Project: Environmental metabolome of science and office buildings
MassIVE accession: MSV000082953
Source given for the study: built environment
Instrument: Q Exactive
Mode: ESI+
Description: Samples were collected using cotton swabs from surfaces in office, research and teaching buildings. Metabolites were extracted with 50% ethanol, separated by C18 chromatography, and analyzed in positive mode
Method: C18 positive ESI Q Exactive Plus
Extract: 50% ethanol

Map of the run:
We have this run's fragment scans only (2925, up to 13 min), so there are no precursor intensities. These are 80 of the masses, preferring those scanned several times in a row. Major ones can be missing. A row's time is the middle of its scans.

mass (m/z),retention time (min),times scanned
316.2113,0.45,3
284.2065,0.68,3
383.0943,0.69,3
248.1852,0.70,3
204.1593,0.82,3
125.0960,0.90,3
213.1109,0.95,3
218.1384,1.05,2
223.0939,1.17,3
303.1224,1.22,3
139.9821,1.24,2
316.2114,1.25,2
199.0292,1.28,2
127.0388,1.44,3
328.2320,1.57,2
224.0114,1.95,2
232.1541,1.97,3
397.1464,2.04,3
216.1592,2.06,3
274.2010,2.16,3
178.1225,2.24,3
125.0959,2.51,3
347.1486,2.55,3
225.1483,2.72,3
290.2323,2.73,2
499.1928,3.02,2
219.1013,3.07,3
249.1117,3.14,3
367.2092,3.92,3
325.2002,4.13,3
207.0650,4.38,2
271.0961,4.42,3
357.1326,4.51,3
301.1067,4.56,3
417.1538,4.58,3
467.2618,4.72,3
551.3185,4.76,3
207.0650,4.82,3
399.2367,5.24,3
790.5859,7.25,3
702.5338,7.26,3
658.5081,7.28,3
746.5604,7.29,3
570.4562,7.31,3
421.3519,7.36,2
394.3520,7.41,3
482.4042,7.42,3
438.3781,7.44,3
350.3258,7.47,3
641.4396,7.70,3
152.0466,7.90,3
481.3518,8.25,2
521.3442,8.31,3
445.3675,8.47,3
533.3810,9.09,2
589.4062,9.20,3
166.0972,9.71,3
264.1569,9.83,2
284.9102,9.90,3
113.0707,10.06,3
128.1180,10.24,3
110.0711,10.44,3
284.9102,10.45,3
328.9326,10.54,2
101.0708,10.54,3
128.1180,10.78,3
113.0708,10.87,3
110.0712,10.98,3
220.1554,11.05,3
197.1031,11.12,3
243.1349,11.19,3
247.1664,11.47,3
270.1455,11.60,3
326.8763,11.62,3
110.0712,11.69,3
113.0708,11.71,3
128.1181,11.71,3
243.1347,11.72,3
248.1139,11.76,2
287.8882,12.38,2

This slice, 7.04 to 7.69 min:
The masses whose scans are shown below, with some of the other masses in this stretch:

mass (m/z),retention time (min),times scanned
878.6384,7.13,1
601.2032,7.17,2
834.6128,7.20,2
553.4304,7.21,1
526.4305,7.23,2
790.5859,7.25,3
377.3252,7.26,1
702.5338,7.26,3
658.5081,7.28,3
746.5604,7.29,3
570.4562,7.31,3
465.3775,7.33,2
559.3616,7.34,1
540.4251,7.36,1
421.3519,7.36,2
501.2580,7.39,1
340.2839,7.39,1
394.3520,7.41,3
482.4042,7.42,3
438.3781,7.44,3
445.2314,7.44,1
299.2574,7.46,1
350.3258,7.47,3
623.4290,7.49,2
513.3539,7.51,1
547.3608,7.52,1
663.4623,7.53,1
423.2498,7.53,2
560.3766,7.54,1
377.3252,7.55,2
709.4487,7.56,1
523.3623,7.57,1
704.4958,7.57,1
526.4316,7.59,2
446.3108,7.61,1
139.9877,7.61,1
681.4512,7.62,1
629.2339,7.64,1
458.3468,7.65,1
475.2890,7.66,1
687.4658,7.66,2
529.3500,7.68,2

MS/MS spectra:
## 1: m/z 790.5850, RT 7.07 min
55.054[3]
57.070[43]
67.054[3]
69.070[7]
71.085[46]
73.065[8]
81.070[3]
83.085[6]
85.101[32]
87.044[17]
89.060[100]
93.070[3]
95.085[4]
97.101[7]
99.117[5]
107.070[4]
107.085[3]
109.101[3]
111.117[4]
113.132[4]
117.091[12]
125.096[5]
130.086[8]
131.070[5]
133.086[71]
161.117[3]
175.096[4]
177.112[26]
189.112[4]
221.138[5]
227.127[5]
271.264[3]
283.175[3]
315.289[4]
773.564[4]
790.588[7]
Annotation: C39H84NO14+; most likely C39H80O14 as [M+NH4]+. No structure assigned. Class: Organooxygen compounds.
Possible structures for C39H80O14 [M+NH4]+ (probability):
- CCCCCCCCCCCCCOCCOCCOCCOCCOCCOCCOCCOCCOCCOCCOCCOCCOCCO, p=26%
- CC(C)CCCCCCCCCCOCCOCCOCCOCCOCCOCCOCCOCCOCCOCCOCCOCCOCCO, p=5%
- something else, p=69%

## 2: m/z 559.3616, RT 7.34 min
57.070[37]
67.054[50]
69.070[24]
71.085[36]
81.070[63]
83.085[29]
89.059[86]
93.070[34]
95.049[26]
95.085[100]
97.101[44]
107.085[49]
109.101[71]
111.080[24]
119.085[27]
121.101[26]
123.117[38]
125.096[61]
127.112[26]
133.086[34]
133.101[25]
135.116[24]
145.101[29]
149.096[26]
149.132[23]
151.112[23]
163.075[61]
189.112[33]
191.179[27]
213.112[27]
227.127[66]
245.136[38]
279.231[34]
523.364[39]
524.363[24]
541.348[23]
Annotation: C33H51O7+ fits the precursor's mass; [M+H]+ of C33H50O7. Structure not assigned.

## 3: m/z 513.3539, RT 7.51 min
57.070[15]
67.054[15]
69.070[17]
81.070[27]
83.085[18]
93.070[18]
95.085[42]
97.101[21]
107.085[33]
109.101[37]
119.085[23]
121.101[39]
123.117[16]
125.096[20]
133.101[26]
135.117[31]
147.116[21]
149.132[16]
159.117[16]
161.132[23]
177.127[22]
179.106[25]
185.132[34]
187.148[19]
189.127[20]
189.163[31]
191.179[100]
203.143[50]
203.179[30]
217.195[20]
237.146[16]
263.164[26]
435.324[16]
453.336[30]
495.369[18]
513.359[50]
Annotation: Low-mass fragments fit 135.117 C10H15+, 109.101 C8H13+, 107.085 C8H11+, 95.085 C7H11+, 81.070 C6H9+. Tentative formulas, best first: C30H50NaO5+ 0.23; C25H54O8P+ 0.16; C27H49N2O7+ 0.16. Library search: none.

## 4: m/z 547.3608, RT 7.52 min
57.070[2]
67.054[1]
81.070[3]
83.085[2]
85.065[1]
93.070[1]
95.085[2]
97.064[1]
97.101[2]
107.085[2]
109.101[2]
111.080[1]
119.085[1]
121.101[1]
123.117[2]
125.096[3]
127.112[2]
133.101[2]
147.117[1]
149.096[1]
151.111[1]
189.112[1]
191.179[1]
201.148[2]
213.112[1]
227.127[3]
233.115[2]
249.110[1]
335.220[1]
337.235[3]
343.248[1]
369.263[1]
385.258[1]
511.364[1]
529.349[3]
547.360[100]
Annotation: Precursor loses H2O to 529.349. C30H52NaO7+; most likely C30H52O7 as [M+Na]+. No structure assigned.

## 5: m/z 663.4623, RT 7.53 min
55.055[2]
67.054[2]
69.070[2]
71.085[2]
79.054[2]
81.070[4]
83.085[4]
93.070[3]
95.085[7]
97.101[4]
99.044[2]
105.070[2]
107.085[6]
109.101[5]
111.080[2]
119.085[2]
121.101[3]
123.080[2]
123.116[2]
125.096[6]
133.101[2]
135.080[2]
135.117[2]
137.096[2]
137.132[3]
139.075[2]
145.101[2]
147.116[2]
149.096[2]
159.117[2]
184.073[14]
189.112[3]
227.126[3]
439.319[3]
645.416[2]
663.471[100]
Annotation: Low-mass fragments fit 109.101 C8H13+, 107.085 C8H11+, 95.085 C7H11+, 83.085 C6H11+, 81.070 C6H9+. Tentative formulas, best first: C42H63O6+ 0.25. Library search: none. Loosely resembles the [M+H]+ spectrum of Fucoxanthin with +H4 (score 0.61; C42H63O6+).

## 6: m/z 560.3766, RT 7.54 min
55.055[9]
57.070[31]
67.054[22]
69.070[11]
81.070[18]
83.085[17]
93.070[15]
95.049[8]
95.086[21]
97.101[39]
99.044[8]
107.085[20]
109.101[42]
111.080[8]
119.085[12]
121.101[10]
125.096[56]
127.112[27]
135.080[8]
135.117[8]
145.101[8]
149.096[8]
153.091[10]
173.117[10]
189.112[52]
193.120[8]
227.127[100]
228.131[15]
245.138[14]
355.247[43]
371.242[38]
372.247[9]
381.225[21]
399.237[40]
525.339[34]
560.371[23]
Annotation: Precursor loses H2O + NH3 to 525.339. Best ion formula, uncertain: C29H54NO9+.

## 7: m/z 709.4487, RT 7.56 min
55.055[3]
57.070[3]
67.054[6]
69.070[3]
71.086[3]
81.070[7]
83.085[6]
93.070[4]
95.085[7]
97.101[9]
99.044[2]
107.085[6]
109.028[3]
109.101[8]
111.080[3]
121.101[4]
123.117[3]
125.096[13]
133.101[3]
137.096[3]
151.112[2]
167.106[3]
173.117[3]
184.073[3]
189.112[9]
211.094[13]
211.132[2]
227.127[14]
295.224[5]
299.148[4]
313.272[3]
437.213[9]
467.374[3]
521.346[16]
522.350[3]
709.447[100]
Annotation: Best ion formula, uncertain: C37H66NaO11+.

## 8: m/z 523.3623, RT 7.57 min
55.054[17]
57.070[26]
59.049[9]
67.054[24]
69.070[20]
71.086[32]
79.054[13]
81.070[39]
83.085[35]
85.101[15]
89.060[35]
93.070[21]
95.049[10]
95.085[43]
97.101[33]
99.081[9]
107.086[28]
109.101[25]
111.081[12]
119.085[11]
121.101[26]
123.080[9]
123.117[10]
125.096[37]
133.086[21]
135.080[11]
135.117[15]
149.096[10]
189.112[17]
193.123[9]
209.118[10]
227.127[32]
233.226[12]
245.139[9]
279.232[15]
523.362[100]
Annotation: Precursor ion composition C30H51O7+; no structure assigned.

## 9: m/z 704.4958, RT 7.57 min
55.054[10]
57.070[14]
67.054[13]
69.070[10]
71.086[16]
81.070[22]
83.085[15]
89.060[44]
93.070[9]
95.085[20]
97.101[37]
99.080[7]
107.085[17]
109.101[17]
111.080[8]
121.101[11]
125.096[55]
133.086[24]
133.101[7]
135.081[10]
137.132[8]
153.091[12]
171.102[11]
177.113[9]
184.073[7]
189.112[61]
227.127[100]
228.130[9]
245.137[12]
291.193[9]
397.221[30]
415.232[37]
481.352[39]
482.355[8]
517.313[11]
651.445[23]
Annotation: Low-mass fragments fit 133.086 C6H13O3+, 97.101 C7H13+, 95.085 C7H11+, 89.060 C4H9O2+, 81.070 C6H9+. Possible markers: 133.086 (polyethylene glycol unit), 89.060 (polyethylene glycol unit). Tentative formulas, best first: C37H70NO11+ 0.09. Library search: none.

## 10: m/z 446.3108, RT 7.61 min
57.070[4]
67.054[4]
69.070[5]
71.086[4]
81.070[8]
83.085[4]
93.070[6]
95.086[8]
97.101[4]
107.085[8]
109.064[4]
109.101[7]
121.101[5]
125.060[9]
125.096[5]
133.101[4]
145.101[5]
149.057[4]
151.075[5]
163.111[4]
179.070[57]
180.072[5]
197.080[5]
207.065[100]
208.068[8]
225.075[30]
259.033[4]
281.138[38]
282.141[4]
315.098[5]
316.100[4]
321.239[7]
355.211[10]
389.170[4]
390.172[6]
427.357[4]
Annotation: C23H44NO7+; most likely C23H40O7 as [M+NH4]+. No structure assigned.

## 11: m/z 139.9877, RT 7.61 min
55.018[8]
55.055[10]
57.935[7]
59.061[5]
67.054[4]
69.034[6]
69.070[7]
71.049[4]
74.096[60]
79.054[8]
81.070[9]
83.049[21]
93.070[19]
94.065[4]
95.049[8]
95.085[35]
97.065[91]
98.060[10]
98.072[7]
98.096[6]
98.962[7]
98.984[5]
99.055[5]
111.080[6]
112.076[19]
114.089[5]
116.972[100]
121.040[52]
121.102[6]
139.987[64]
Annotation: Likely inorganic or metal-containing ion. A better scan would help confirm this.

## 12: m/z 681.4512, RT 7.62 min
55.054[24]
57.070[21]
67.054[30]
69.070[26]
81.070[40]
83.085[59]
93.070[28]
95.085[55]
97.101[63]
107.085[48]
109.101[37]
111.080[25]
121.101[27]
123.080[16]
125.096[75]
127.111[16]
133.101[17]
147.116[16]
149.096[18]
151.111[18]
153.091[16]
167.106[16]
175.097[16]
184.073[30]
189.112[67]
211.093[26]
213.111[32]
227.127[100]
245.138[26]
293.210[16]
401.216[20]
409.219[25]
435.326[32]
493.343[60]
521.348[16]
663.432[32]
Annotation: Low-mass fragments fit 107.085 C8H11+, 97.101 C7H13+, 95.085 C7H11+, 83.085 C6H11+, 81.070 C6H9+. Tentative formulas, best first: C45H61O5+ 0.41. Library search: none.

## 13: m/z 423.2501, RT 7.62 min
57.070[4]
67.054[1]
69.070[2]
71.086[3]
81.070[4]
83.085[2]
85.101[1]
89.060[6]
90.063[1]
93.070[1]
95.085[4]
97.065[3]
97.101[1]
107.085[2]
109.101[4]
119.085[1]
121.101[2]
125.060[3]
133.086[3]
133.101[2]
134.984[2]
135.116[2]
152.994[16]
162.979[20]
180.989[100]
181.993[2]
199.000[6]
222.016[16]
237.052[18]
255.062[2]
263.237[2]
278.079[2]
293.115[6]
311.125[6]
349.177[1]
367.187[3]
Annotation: Best ion formula, uncertain: C20H40O7P+.
Possible structures for C20H39O7P [M+H]+ (probability):
- (1,4-dioctoxy-1,4-dioxobutan-2-yl)phosphonic acid, CCCCCCCCOC(=O)CC(C(=O)OCCCCCCCC)P(=O)(O)O, p=13%
- dibutyl 2-dibutoxyphosphorylbutanedioate, CCCCOC(=O)CC(C(=O)OCCCC)P(=O)(OCCCC)OCCCC, p=9%
- something else, p=78%

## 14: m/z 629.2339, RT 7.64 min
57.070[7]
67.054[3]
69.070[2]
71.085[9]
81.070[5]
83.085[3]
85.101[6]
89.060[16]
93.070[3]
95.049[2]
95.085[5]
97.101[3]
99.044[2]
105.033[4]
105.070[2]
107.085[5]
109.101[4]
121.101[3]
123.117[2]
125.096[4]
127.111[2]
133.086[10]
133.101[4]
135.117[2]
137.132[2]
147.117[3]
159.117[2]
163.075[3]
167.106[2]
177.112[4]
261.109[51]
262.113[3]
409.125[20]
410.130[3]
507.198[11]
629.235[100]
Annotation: C34H38NaO10+; most likely C34H38O10 as [M+Na]+. No structure assigned. A better scan would help confirm this.

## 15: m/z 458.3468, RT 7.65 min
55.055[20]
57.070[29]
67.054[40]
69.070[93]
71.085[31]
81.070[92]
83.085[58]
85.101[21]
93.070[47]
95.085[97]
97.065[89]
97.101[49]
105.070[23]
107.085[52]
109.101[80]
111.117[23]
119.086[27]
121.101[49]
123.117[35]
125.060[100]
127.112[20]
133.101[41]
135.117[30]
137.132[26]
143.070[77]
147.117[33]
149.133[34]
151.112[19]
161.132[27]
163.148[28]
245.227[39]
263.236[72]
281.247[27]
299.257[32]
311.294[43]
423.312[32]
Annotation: C25H48NO6+; most likely C25H44O6 as [M+NH4]+. No structure assigned.

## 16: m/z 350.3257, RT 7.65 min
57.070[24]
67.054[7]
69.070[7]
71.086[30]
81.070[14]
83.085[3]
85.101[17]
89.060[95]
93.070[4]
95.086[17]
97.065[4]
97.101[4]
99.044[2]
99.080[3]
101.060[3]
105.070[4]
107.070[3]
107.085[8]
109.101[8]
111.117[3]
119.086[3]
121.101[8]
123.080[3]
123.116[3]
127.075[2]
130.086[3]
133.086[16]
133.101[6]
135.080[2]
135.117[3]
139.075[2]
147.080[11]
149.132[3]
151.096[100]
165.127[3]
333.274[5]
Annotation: Tentatively 2-[2-(2-tridecoxyethoxy)ethoxy]ethanol, CCCCCCCCCCCCCOCCOCCOCCO or a related isomer (C19H40O4, [M+NH4]+). Class: Organooxygen compounds.

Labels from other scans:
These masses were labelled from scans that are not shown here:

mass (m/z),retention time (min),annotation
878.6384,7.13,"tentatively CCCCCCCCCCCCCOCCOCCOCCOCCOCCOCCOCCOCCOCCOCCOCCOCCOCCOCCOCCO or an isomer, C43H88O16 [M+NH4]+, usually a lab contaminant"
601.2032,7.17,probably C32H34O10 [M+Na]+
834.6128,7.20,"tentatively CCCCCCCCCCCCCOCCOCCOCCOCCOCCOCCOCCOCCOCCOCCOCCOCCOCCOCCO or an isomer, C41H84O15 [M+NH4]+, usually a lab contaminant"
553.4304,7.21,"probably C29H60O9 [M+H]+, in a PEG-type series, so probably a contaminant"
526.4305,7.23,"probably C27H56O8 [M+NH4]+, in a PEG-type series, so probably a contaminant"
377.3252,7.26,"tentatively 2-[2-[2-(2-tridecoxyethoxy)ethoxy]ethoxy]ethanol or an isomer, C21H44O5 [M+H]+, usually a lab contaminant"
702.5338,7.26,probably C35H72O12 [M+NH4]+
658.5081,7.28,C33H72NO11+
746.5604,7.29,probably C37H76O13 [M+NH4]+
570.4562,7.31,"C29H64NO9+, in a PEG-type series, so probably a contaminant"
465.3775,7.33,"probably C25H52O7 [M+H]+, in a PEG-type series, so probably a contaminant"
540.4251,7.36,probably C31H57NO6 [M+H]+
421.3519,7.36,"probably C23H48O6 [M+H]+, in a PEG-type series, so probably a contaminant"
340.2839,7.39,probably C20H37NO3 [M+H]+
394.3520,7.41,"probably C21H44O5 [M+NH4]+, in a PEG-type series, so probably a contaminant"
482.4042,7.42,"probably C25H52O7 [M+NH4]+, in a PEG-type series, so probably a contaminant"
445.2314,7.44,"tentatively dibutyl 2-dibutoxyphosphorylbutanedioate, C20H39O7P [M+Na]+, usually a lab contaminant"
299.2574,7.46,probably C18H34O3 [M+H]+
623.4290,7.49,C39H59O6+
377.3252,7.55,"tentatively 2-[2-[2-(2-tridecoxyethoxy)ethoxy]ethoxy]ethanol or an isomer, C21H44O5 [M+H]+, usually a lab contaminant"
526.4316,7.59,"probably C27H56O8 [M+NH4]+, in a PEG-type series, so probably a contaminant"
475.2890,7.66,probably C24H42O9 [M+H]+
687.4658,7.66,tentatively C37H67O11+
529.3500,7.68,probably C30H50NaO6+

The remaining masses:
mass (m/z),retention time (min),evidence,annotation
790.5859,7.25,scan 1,probably C39H80O14 [M+NH4]+
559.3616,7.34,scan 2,probably C33H50O7 [M+H]+
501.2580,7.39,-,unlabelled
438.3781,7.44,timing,"probably [M+NH4]+ of the molecule that gives 421.3519 (C23H48O6), in a PEG-type series, so probably a contaminant"
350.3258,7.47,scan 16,"tentatively 2-[2-(2-tridecoxyethoxy)ethoxy]ethanol or an isomer, C19H40O4 [M+NH4]+, usually a lab contaminant"
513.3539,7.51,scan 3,unlabelled
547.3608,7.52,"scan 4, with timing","probably C30H52O7 [M+Na]+, though it may just be [M+K]+ of the molecule that gives 526.4316 (C27H56O8)"
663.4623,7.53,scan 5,unlabelled
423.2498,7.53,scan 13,tentatively C20H40O7P+
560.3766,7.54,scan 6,tentatively C29H54NO9+
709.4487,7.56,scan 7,tentatively C37H66NaO11+
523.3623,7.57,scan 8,C30H51O7+
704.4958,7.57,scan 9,unlabelled
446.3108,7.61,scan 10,probably C23H40O7 [M+NH4]+
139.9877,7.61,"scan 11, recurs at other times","probably an inorganic or metal-containing ion (perhaps background, or a peak's tail)"
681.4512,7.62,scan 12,unlabelled
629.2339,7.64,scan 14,probably C34H38O10 [M+Na]+
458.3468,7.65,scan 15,probably C25H44O6 [M+NH4]+

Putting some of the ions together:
- At 7.36 min, 2 masses probably come from one molecule, C23H48O6, in a PEG-type series, so probably a contaminant: 421.3519 [M+H]+ and 438.3781 [M+NH4]+.